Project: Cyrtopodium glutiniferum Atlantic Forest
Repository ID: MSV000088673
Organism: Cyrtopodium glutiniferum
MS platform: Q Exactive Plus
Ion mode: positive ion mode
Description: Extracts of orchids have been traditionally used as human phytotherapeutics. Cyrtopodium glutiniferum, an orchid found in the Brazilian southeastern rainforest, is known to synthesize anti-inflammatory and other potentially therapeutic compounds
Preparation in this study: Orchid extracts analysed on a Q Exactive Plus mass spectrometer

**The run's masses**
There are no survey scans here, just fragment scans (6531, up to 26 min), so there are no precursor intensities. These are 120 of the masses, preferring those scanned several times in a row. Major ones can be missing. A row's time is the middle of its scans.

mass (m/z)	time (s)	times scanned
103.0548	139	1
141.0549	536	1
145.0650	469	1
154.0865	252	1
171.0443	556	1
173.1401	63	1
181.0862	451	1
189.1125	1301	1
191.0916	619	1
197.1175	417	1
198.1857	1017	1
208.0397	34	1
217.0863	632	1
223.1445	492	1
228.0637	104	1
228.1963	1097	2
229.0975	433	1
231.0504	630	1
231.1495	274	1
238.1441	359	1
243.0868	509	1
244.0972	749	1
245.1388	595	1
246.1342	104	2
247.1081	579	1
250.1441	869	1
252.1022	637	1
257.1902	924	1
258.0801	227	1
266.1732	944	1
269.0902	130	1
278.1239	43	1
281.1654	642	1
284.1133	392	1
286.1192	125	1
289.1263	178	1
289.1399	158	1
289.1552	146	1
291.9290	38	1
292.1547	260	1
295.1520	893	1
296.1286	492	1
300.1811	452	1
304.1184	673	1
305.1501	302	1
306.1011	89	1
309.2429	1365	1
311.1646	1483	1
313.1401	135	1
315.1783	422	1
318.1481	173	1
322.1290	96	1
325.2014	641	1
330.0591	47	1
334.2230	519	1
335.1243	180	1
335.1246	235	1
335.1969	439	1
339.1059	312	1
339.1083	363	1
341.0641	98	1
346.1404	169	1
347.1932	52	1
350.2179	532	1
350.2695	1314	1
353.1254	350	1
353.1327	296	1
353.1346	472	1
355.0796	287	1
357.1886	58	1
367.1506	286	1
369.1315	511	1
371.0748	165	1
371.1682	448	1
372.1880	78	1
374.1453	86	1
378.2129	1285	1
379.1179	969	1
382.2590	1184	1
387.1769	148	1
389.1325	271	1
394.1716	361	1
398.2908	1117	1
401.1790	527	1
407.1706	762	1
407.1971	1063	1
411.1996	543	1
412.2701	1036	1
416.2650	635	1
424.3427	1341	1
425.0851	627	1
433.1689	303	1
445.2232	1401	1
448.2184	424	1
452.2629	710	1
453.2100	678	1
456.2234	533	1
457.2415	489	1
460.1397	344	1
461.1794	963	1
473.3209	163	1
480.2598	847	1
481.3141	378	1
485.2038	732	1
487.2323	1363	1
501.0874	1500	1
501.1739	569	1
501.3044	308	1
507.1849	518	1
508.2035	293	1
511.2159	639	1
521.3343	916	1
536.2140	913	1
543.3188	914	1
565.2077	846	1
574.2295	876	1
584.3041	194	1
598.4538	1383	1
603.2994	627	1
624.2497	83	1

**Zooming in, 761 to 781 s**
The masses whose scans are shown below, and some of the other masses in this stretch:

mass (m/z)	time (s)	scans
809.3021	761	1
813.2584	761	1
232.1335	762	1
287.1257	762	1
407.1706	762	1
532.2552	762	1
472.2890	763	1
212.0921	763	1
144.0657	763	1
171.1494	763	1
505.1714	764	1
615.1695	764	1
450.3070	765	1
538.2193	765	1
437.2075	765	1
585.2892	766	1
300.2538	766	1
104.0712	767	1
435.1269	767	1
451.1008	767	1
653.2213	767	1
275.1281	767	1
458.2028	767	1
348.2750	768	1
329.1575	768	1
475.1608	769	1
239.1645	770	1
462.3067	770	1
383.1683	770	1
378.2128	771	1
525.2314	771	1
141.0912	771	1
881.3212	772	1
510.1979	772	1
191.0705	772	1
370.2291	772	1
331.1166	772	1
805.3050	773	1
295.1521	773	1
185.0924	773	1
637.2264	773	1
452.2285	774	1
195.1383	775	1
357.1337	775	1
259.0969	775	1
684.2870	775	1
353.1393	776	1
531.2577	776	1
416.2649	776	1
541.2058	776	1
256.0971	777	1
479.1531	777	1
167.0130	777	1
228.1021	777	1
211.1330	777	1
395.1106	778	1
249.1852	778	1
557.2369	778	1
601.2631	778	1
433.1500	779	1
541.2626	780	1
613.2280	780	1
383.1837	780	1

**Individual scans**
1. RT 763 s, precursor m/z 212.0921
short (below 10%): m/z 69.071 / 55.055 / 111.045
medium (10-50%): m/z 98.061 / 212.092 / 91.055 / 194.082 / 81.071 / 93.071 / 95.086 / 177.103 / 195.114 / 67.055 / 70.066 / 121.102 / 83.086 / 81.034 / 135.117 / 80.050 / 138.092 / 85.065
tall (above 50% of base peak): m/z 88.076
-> Composition C10H14NO4+; not identified further. Confidence 0.99.
Peak formulas, by exact mass: 55.055 = C4H7+ (loss of C6H7NO4); 67.055 = C5H7+ (loss of C5H7NO4); 69.071 = C5H9+ (loss of C5H5NO4); 70.066 = C4H8N+ (loss of C6H6O4); 80.050 = C5H6N+ (loss of C5H8O4); 81.034 = C5H5O+ (loss of C5H9NO3); 81.071 = C6H9+ (loss of C4H5NO4); 83.086 = C6H11+ (loss of C4H3NO4); 85.065 = C5H9O+ (loss of C5H5NO3); 88.076 = C4H10NO+ (loss of C6H4O3); 91.055 = C7H7+ (loss of C3H7NO4); 93.071 = C7H9+ (loss of C3H5NO4); 95.086 = C7H11+ (loss of C3H3NO4); 98.061 = C5H8NO+ (loss of C5H6O3); 111.045 = C6H7O2+ (loss of C4H7NO2); 121.102 = C9H13+ (loss of CHNO4); 138.092 = C8H12NO+ (loss of C2H2O3); 194.082 = C10H12NO3+ (loss of H2O); 212.092 = C10H14NO4+ precursor

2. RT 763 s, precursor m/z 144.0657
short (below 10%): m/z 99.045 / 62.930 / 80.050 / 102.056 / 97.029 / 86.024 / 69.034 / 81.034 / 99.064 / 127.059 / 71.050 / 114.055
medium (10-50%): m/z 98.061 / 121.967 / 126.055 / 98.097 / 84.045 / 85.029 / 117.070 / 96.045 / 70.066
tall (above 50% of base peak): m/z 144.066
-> Composition C6H10NO3+; not identified further. Confidence 1.00.
Peak formulas, by exact mass: 69.034 = C4H5O+ (loss of C2H5NO2); 70.066 = C4H8N+ (loss of C2H2O3); 71.050 = C4H7O+ (loss of C2H3NO2); 80.050 = C5H6N+ (loss of CH2O2 + H2O); 81.034 = C5H5O+ (loss of CH5NO2); 84.045 = C4H6NO+ (loss of C2H4O2); 85.029 = C4H5O2+ (loss of C2H5NO); 86.024 = C3H4NO2+ (loss of C3H6O); 96.045 = C5H6NO+ (loss of CH4O2); 97.029 = C5H5O2+ (loss of CH5NO); 98.061 = C5H8NO+ (loss of CH2O2); 99.045 = C5H7O2+ (loss of CH3NO); 102.056 = C4H8NO2+ (loss of C2H2O); 114.055 = C5H8NO2+ (loss of CH2O); 126.055 = C6H8NO2+ (loss of H2O); 144.066 = C6H10NO3+ precursor

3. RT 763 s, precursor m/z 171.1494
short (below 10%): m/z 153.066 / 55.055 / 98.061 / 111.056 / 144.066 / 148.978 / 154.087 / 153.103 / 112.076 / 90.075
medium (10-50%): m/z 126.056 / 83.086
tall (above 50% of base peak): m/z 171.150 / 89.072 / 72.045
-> Likely formula C9H18N2O ([M+H]+, ion C9H19N2O+). Confidence 0.95.
Peak formulas, by exact mass: 55.055 = C4H7+ (loss of C5H12N2O); 72.045 = C3H6NO+ (loss of C6H13N); 83.086 = C6H11+ (loss of C3H8N2O); 89.072 = C3H9N2O+ (loss of C6H10); 98.061 = C5H8NO+ (loss of C4H11N); 112.076 = C6H10NO+ (loss of C3H9N); 171.150 = C9H19N2O+ precursor
Chance of each structure for C9H18N2O [M+H]+: 3-Cyclohexyl-1,1-dimethylurea, CN(C)C(=O)NC1CCCCC1 0.20; something else 0.80

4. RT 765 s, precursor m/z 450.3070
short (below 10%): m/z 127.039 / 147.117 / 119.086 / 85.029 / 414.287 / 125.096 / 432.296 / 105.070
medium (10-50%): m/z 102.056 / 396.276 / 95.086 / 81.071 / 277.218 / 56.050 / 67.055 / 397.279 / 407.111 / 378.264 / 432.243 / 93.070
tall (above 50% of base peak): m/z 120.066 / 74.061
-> Likely formula C22H43NO8 ([M+H]+, ion C22H44NO8+). Confidence 0.76.
Peak formulas, by exact mass: 56.050 = C3H6N+; 67.055 = C5H7+; 74.061 = C3H8NO+; 81.071 = C6H9+; 85.029 = C4H5O2+; 93.070 = C7H9+; 95.086 = C7H11+; 102.056 = C4H8NO2+; 105.070 = C8H9+; 119.086 = C9H11+; 120.066 = C4H10NO3+; 125.096 = C8H13O+; 127.039 = C6H7O3+; 147.117 = C11H15+; 396.276 = C22H38NO5+ (loss of 3 H2O); 414.287 = C22H40NO6+ (loss of 2 H2O)
Chance of each structure for C22H43NO8 [M+H]+: CCCCCC(O)C(O)CC(O)C(O)CCCCCCCC(=O)NC(C(=O)O)C(C)O (in silico) 0.12; something else 0.88

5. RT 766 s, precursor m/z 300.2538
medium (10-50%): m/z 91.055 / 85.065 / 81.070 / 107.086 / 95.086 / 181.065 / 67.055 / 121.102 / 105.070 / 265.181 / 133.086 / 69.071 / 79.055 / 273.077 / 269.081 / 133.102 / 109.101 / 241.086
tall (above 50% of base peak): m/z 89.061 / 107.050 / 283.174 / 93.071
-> Likely formula C17H30O3 ([M+NH4]+, ion C17H34NO3+). Confidence 0.88.
Peak formulas, by exact mass: 67.055 = C5H7+; 69.071 = C5H9+; 79.055 = C6H7+; 81.070 = C6H9+; 85.065 = C5H9O+; 91.055 = C7H7+; 93.071 = C7H9+; 95.086 = C7H11+; 105.070 = C8H9+; 107.050 = C7H7O+; 107.086 = C8H11+; 109.101 = C8H13+ (loss of C9H21NO3); 121.102 = C9H13+; 133.102 = C10H13+

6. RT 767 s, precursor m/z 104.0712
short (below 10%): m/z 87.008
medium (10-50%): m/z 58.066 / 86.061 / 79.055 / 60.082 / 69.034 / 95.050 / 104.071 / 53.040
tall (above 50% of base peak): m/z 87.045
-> Likely formula C4H9NO2 ([M+H]+, ion C4H10NO2+). Confidence 0.99.
Peak formulas, by exact mass: 58.066 = C3H8N+ (loss of CH2O2); 60.082 = C3H10N+ (loss of CO2); 69.034 = C4H5O+ (loss of H2O + NH3); 86.061 = C4H8NO+ (loss of H2O); 87.045 = C4H7O2+ (loss of NH3); 104.071 = C4H10NO2+ precursor
Chance of each structure for C4H9NO2 [M+H]+: gamma-Aminobutyric acid, NCCCC(=O)O 0.16; something else 0.84

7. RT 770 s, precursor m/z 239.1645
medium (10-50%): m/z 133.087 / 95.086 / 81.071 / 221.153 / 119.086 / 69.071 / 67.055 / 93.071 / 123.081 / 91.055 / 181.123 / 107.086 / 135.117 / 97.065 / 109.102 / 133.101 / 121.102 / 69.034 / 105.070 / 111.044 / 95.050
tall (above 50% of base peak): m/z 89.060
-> Composition C14H23O3+; not identified further. Confidence 1.00.
Peak formulas, by exact mass: 67.055 = C5H7+ (loss of C9H16O3); 69.034 = C4H5O+ (loss of C10H18O2); 69.071 = C5H9+ (loss of C9H14O3); 81.071 = C6H9+ (loss of C8H14O3); 91.055 = C7H7+ (loss of C7H16O3); 93.071 = C7H9+ (loss of C7H14O3); 95.050 = C6H7O+ (loss of C8H16O2); 95.086 = C7H11+ (loss of C7H12O3); 97.065 = C6H9O+ (loss of C8H14O2); 105.070 = C8H9+ (loss of C6H14O3); 107.086 = C8H11+ (loss of C6H12O3); 109.102 = C8H13+ (loss of C6H10O3); 111.044 = C6H7O2+ (loss of C8H16O); 119.086 = C9H11+ (loss of C5H12O3); 121.102 = C9H13+ (loss of C5H10O3); 123.081 = C8H11O+ (loss of C6H12O2); 133.101 = C10H13+ (loss of C4H10O3); 135.117 = C10H15+ (loss of C4H8O3); 181.123 = C11H17O2+ (loss of C3H6O)

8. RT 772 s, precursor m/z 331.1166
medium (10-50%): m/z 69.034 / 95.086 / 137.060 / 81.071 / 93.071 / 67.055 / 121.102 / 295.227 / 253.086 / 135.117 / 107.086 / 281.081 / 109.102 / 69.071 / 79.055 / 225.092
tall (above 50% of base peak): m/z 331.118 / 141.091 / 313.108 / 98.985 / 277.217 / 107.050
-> Mass differences fit H2O to 313.108. Low-mass fragments fit 141.091 C8H13O2+, 135.117 C10H15+, 121.102 C9H13+, 109.102 C8H13+, 107.086 C8H11+, 107.050 C7H7O+, 95.086 C7H11+, 93.071 C7H9+, 81.071 C6H9+, 79.055 C6H7+, 69.071 C5H9+.

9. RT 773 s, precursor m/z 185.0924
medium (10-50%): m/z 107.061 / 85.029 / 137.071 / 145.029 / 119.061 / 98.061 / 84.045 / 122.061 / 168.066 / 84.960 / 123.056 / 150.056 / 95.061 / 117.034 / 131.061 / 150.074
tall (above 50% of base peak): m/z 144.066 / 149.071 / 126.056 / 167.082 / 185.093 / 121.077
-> Composition C8H13N2O3+; not identified further. Confidence 0.99.
Peak formulas, by exact mass: 84.045 = C4H6NO+ (loss of C4H7NO2); 85.029 = C4H5O2+ (loss of C4H8N2O); 95.061 = C5H7N2+ (loss of C3H6O3); 98.061 = C5H8NO+ (loss of C3H5NO2); 107.061 = C6H7N2+ (loss of C2H6O3); 119.061 = C7H7N2+; 121.077 = C7H9N2+ (loss of CH2O2 + H2O); 122.061 = C7H8NO+ (loss of CH5NO2); 123.056 = C6H7N2O+ (loss of C2H6O2); 126.056 = C6H8NO2+ (loss of C2H5NO); 131.061 = C8H7N2+ (loss of 3 H2O); 137.071 = C7H9N2O+ (loss of CH4O2); 144.066 = C6H10NO3+ (loss of C2H3N); 149.071 = C8H9N2O+ (loss of 2 H2O); 150.056 = C8H8NO2+ (loss of H2O + NH3); 167.082 = C8H11N2O2+ (loss of H2O); 168.066 = C8H10NO3+ (loss of NH3); 185.093 = C8H13N2O3+ precursor

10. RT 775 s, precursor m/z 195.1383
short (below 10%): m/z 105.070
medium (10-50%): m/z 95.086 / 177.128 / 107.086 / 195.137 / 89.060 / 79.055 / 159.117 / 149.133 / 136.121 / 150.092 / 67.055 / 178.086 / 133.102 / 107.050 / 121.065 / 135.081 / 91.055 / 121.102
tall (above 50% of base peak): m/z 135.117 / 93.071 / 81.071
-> Composition C12H19O2+; not identified further. Confidence 1.00.
Peak formulas, by exact mass: 67.055 = C5H7+ (loss of C7H12O2); 79.055 = C6H7+ (loss of C6H12O2); 81.071 = C6H9+ (loss of C6H10O2); 91.055 = C7H7+ (loss of C5H12O2); 93.071 = C7H9+ (loss of C5H10O2); 95.086 = C7H11+ (loss of C5H8O2); 105.070 = C8H9+ (loss of C4H10O2); 107.050 = C7H7O+ (loss of C5H12O); 107.086 = C8H11+ (loss of C4H8O2); 121.065 = C8H9O+ (loss of C4H10O); 121.102 = C9H13+ (loss of C3H6O2); 133.102 = C10H13+ (loss of C2H6O2); 135.081 = C9H11O+ (loss of C3H8O); 135.117 = C10H15+ (loss of C2H4O2); 149.133 = C11H17+ (loss of CH2O2); 159.117 = C12H15+ (loss of 2 H2O); 177.128 = C12H17O+ (loss of H2O); 195.137 = C12H19O2+ precursor

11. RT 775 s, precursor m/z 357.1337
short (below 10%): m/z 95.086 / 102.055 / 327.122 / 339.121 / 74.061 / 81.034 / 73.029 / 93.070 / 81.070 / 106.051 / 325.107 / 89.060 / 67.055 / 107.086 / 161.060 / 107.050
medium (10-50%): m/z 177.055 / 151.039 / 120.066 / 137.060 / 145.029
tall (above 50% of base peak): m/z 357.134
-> Likely formula C20H20O6 ([M+H]+, ion C20H21O6+). Confidence 0.72.
Peak formulas, by exact mass: 67.055 = C5H7+; 73.029 = C3H5O2+; 81.034 = C5H5O+; 81.070 = C6H9+; 89.060 = C4H9O2+; 93.070 = C7H9+; 95.086 = C7H11+; 107.050 = C7H7O+; 107.086 = C8H11+; 137.060 = C8H9O2+; 145.029 = C9H5O2+; 151.039 = C8H7O3+; 161.060 = C10H9O2+ (loss of C10H12O4); 177.055 = C10H9O3+ (loss of C10H12O3); 357.134 = C20H21O6+ precursor
Chance of each structure for C20H20O6 [M+H]+: COc1cc(C=CCOC(=O)C=Cc2ccc(O)c(OC)c2)ccc1O 0.17; Balanophonin, COc1cc(C2Oc3c(OC)cc(C=CC=O)cc3C2CO)ccc1O 0.06; something else 0.77

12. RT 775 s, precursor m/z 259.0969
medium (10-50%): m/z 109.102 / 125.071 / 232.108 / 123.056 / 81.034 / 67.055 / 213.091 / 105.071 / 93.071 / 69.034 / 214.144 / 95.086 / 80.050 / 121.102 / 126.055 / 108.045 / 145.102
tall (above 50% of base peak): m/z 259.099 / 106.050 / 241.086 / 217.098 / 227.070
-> Composition C15H15O4+; not identified further.

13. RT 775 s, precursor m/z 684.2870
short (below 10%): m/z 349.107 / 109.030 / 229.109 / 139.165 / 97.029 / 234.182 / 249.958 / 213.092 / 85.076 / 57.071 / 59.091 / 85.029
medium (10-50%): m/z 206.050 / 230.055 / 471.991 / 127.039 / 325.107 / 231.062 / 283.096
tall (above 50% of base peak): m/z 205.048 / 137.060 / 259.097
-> Ion formula probably C32H46NO15+. Confidence 0.51.
Peak formulas, by exact mass: 57.071 = C4H9+; 85.029 = C4H5O2+; 97.029 = C5H5O2+; 109.030 = C6H5O2+; 127.039 = C6H7O3+; 137.060 = C8H9O2+; 213.092 = C14H13O2+; 229.109 = C11H17O5+; 259.097 = C15H15O4+

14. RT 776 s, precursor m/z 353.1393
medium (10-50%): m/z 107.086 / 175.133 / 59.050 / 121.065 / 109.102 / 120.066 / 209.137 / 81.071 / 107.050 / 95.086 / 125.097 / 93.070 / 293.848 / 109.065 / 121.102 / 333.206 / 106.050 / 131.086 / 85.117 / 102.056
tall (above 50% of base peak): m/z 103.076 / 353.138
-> Ion formula probably C21H21O5+. Another ion of the same compound would help confirm this. Confidence 0.78.
Peak formulas, by exact mass: 59.050 = C3H7O+; 81.071 = C6H9+; 93.070 = C7H9+; 95.086 = C7H11+; 103.076 = C5H11O2+; 107.050 = C7H7O+; 107.086 = C8H11+; 109.065 = C7H9O+; 109.102 = C8H13+; 121.065 = C8H9O+; 121.102 = C9H13+; 125.097 = C8H13O+; 131.086 = C10H11+; 353.138 = C21H21O5+ precursor

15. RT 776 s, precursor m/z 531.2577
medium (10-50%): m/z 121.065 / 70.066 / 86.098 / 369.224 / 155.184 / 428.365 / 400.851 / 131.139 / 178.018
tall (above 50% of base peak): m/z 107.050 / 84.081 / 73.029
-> Low-mass fragments fit 121.065 C8H9O+, 107.050 C7H7O+, 84.081 C5H10N+, 73.029 C3H5O2+, 70.066 C4H8N+.

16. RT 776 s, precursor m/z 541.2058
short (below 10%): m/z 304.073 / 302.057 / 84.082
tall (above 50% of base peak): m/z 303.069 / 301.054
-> Ion formula probably C24H38KO11+. Another ion of the same compound would help confirm this.

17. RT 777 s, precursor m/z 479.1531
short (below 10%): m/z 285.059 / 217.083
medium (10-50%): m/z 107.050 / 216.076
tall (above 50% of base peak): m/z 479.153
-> Likely formula C21H28O11 ([M+Na]+, ion C21H28NaO11+). Confidence 0.80.
Peak formulas, by exact mass: 107.050 = C7H7O+; 216.076 = C11H13NaO3+•; 285.059 = C10H14NaO8+ (loss of C11H14O3); 479.153 = C21H28NaO11+ precursor

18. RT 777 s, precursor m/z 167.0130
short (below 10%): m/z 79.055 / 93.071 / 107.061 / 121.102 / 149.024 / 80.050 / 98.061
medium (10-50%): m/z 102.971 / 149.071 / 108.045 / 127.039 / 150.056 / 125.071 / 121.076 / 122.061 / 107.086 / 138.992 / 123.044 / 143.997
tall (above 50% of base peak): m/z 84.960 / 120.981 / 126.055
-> Reads as calcium adduct ion (CaC5H7N2O2+). Confidence 0.65.

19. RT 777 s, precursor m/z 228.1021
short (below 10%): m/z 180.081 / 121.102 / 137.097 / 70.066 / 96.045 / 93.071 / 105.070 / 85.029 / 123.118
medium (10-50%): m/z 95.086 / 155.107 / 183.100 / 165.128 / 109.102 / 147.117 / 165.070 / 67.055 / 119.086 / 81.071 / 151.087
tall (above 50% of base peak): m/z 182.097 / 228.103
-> Likely formula C14H13NO2 ([M+H]+, ion C14H14NO2+). Confidence 0.81.
Peak formulas, by exact mass: 67.055 = C5H7+ (loss of C9H7NO2); 70.066 = C4H8N+ (loss of C10H6O2); 81.071 = C6H9+ (loss of C8H5NO2); 85.029 = C4H5O2+ (loss of C10H9N); 93.071 = C7H9+ (loss of C7H5NO2); 96.045 = C5H6NO+ (loss of C9H8O); 105.070 = C8H9+ (loss of C6H5NO2); 119.086 = C9H11+ (loss of C5H3NO2); 165.070 = C13H9+ (loss of CH5NO2); 182.097 = C13H12N+ (loss of CH2O2); 228.103 = C14H14NO2+ precursor

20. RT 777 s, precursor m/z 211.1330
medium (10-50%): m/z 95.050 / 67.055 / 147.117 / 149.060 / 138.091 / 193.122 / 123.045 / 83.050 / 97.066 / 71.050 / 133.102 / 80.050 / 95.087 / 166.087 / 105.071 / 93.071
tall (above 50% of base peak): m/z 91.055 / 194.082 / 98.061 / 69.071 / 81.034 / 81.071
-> Likely formula C12H18O3 ([M+H]+, ion C12H19O3+). Confidence 0.73.
Peak formulas, by exact mass: 67.055 = C5H7+ (loss of C7H12O3); 69.071 = C5H9+ (loss of C7H10O3); 71.050 = C4H7O+ (loss of C8H12O2); 81.034 = C5H5O+ (loss of C7H14O2); 81.071 = C6H9+ (loss of C6H10O3); 83.050 = C5H7O+ (loss of C7H12O2); 91.055 = C7H7+ (loss of C5H12O3); 93.071 = C7H9+ (loss of C5H10O3); 95.050 = C6H7O+ (loss of C6H12O2); 95.087 = C7H11+ (loss of C5H8O3); 97.066 = C6H9O+ (loss of C6H10O2); 105.071 = C8H9+ (loss of C4H10O3); 123.045 = C7H7O2+ (loss of C5H12O); 133.102 = C10H13+ (loss of C2H6O3); 147.117 = C11H15+ (loss of CH2O2 + H2O); 149.060 = C9H9O2+

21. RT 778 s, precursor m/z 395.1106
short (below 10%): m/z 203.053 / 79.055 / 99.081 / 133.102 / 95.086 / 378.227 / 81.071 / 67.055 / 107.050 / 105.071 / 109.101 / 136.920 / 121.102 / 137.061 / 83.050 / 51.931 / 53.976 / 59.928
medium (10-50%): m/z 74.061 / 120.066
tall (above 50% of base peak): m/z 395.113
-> Ion formula probably C20H20NaO7+. This scan alone may not settle the call. Confidence 0.71.
Peak formulas, by exact mass: 67.055 = C5H7+; 79.055 = C6H7+; 81.071 = C6H9+; 83.050 = C5H7O+; 95.086 = C7H11+; 99.081 = C6H11O+; 105.071 = C8H9+; 107.050 = C7H7O+; 109.101 = C8H13+; 121.102 = C9H13+; 133.102 = C10H13+; 137.061 = C8H9O2+; 203.053 = C6H12NaO6+ (loss of C14H8O); 395.113 = C20H20NaO7+ precursor

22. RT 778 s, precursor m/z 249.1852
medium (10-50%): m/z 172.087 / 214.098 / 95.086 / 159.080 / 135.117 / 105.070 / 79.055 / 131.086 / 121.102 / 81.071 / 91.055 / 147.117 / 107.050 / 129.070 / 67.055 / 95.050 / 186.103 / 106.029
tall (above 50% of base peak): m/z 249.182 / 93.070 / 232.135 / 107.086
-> Low-mass fragments fit 147.117 C11H15+, 131.086 C10H11+, 121.102 C9H13+, 107.086 C8H11+, 107.050 C7H7O+, 105.070 C8H9+, 95.086 C7H11+, 95.050 C6H7O+, 93.070 C7H9+, 91.055 C7H7+, 81.071 C6H9+, 79.055 C6H7+, 67.055 C5H7+.

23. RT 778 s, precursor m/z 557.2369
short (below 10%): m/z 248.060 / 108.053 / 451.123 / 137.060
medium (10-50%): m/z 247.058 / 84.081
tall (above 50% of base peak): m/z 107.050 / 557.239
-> Low-mass fragments fit 107.050 C7H7O+, 84.081 C5H10N+.

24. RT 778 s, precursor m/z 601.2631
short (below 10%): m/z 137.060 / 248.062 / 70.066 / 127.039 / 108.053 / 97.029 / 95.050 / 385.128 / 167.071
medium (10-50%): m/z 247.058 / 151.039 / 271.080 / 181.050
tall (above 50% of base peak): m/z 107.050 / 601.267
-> Ion formula probably C30H42NaO11+. Confidence 0.53.
Peak formulas, by exact mass: 95.050 = C6H7O+; 97.029 = C5H5O2+; 107.050 = C7H7O+; 127.039 = C6H7O3+; 137.060 = C8H9O2+; 151.039 = C8H7O3+; 167.071 = C9H11O3+; 181.050 = C9H9O4+; 247.058 = C11H12NaO5+; 271.080 = C10H16NaO7+; 385.128 = C19H22NaO7+; 601.267 = C30H42NaO11+ precursor

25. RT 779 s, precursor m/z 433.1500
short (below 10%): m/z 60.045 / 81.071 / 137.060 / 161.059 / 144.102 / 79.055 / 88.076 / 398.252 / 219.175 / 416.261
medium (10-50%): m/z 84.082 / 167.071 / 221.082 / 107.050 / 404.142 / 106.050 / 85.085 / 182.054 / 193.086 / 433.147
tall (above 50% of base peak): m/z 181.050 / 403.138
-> Low-mass fragments fit 144.102 C7H14NO2+, 107.050 C7H7O+, 106.050 C3H8NO3+, 88.076 C4H10NO+, 84.082 C5H10N+, 81.071 C6H9+, 79.055 C6H7+.

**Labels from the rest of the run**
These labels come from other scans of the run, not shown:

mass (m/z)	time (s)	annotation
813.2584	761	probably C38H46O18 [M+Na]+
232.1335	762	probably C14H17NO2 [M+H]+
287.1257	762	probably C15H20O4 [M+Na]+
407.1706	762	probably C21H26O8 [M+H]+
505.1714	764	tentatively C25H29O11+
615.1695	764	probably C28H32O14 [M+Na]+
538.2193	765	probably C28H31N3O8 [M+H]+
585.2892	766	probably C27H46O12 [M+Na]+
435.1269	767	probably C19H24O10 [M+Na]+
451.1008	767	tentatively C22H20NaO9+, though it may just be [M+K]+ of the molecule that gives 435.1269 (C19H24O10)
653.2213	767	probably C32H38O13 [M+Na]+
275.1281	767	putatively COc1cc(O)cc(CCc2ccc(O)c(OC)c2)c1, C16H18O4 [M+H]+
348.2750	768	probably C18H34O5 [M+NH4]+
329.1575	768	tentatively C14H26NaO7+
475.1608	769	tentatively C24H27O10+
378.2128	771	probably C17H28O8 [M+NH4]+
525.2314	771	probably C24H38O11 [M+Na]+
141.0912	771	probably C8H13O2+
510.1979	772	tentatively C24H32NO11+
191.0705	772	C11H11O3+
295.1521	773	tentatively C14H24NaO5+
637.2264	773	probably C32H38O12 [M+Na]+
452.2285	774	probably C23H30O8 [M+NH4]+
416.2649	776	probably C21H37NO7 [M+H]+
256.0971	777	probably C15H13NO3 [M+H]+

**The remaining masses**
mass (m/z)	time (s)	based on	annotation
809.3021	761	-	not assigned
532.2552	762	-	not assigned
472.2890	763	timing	probably [M+Na]+ of the molecule that gives 450.3070 (C22H43NO8)
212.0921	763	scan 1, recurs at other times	C10H14NO4+ (perhaps background, or a peak's tail)
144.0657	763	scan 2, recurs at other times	C6H10NO3+ (perhaps background, or a peak's tail)
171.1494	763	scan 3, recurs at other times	probably C9H18N2O [M+H]+ (perhaps background, or a peak's tail)
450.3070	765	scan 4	probably C22H43NO8 [M+H]+
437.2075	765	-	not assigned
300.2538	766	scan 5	probably C17H30O3 [M+NH4]+
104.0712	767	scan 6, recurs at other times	probably C4H9NO2 [M+H]+ (perhaps background, or a peak's tail)
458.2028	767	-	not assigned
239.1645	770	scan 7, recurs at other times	C14H23O3+ (perhaps background, or a peak's tail)
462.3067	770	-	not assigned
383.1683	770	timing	probably [M+Na]+ of the molecule that gives 378.2128 (C17H28O8)
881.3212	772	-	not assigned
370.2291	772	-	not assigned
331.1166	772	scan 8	not assigned
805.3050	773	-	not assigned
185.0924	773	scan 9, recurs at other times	C8H13N2O3+ (perhaps background, or a peak's tail)
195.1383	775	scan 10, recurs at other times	C12H19O2+ (perhaps background, or a peak's tail)
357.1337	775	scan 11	probably C20H20O6 [M+H]+
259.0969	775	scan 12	probably C15H15O4+
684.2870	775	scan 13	tentatively C32H46NO15+
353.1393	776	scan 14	tentatively C21H21O5+
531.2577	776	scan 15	not assigned
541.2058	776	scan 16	tentatively C24H38KO11+
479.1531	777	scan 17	probably C21H28O11 [M+Na]+
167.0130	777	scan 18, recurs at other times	probably a calcium adduct ion (perhaps background, or a peak's tail)
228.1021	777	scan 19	probably C14H13NO2 [M+H]+
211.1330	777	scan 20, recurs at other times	probably C12H18O3 [M+H]+ (perhaps background, or a peak's tail)
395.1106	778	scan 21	tentatively C20H20NaO7+
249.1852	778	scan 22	not assigned
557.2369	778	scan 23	not assigned
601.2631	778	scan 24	tentatively C30H42NaO11+
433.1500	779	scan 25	not assigned
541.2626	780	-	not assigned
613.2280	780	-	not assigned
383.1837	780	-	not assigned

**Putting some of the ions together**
- At 765 s, 2 masses probably come from one molecule, C22H43NO8: 450.3070 [M+H]+ and 472.2890 [M+Na]+.
- At 771 s, 2 masses probably come from one molecule, C17H28O8: 378.2128 [M+NH4]+ and 383.1683 [M+Na]+.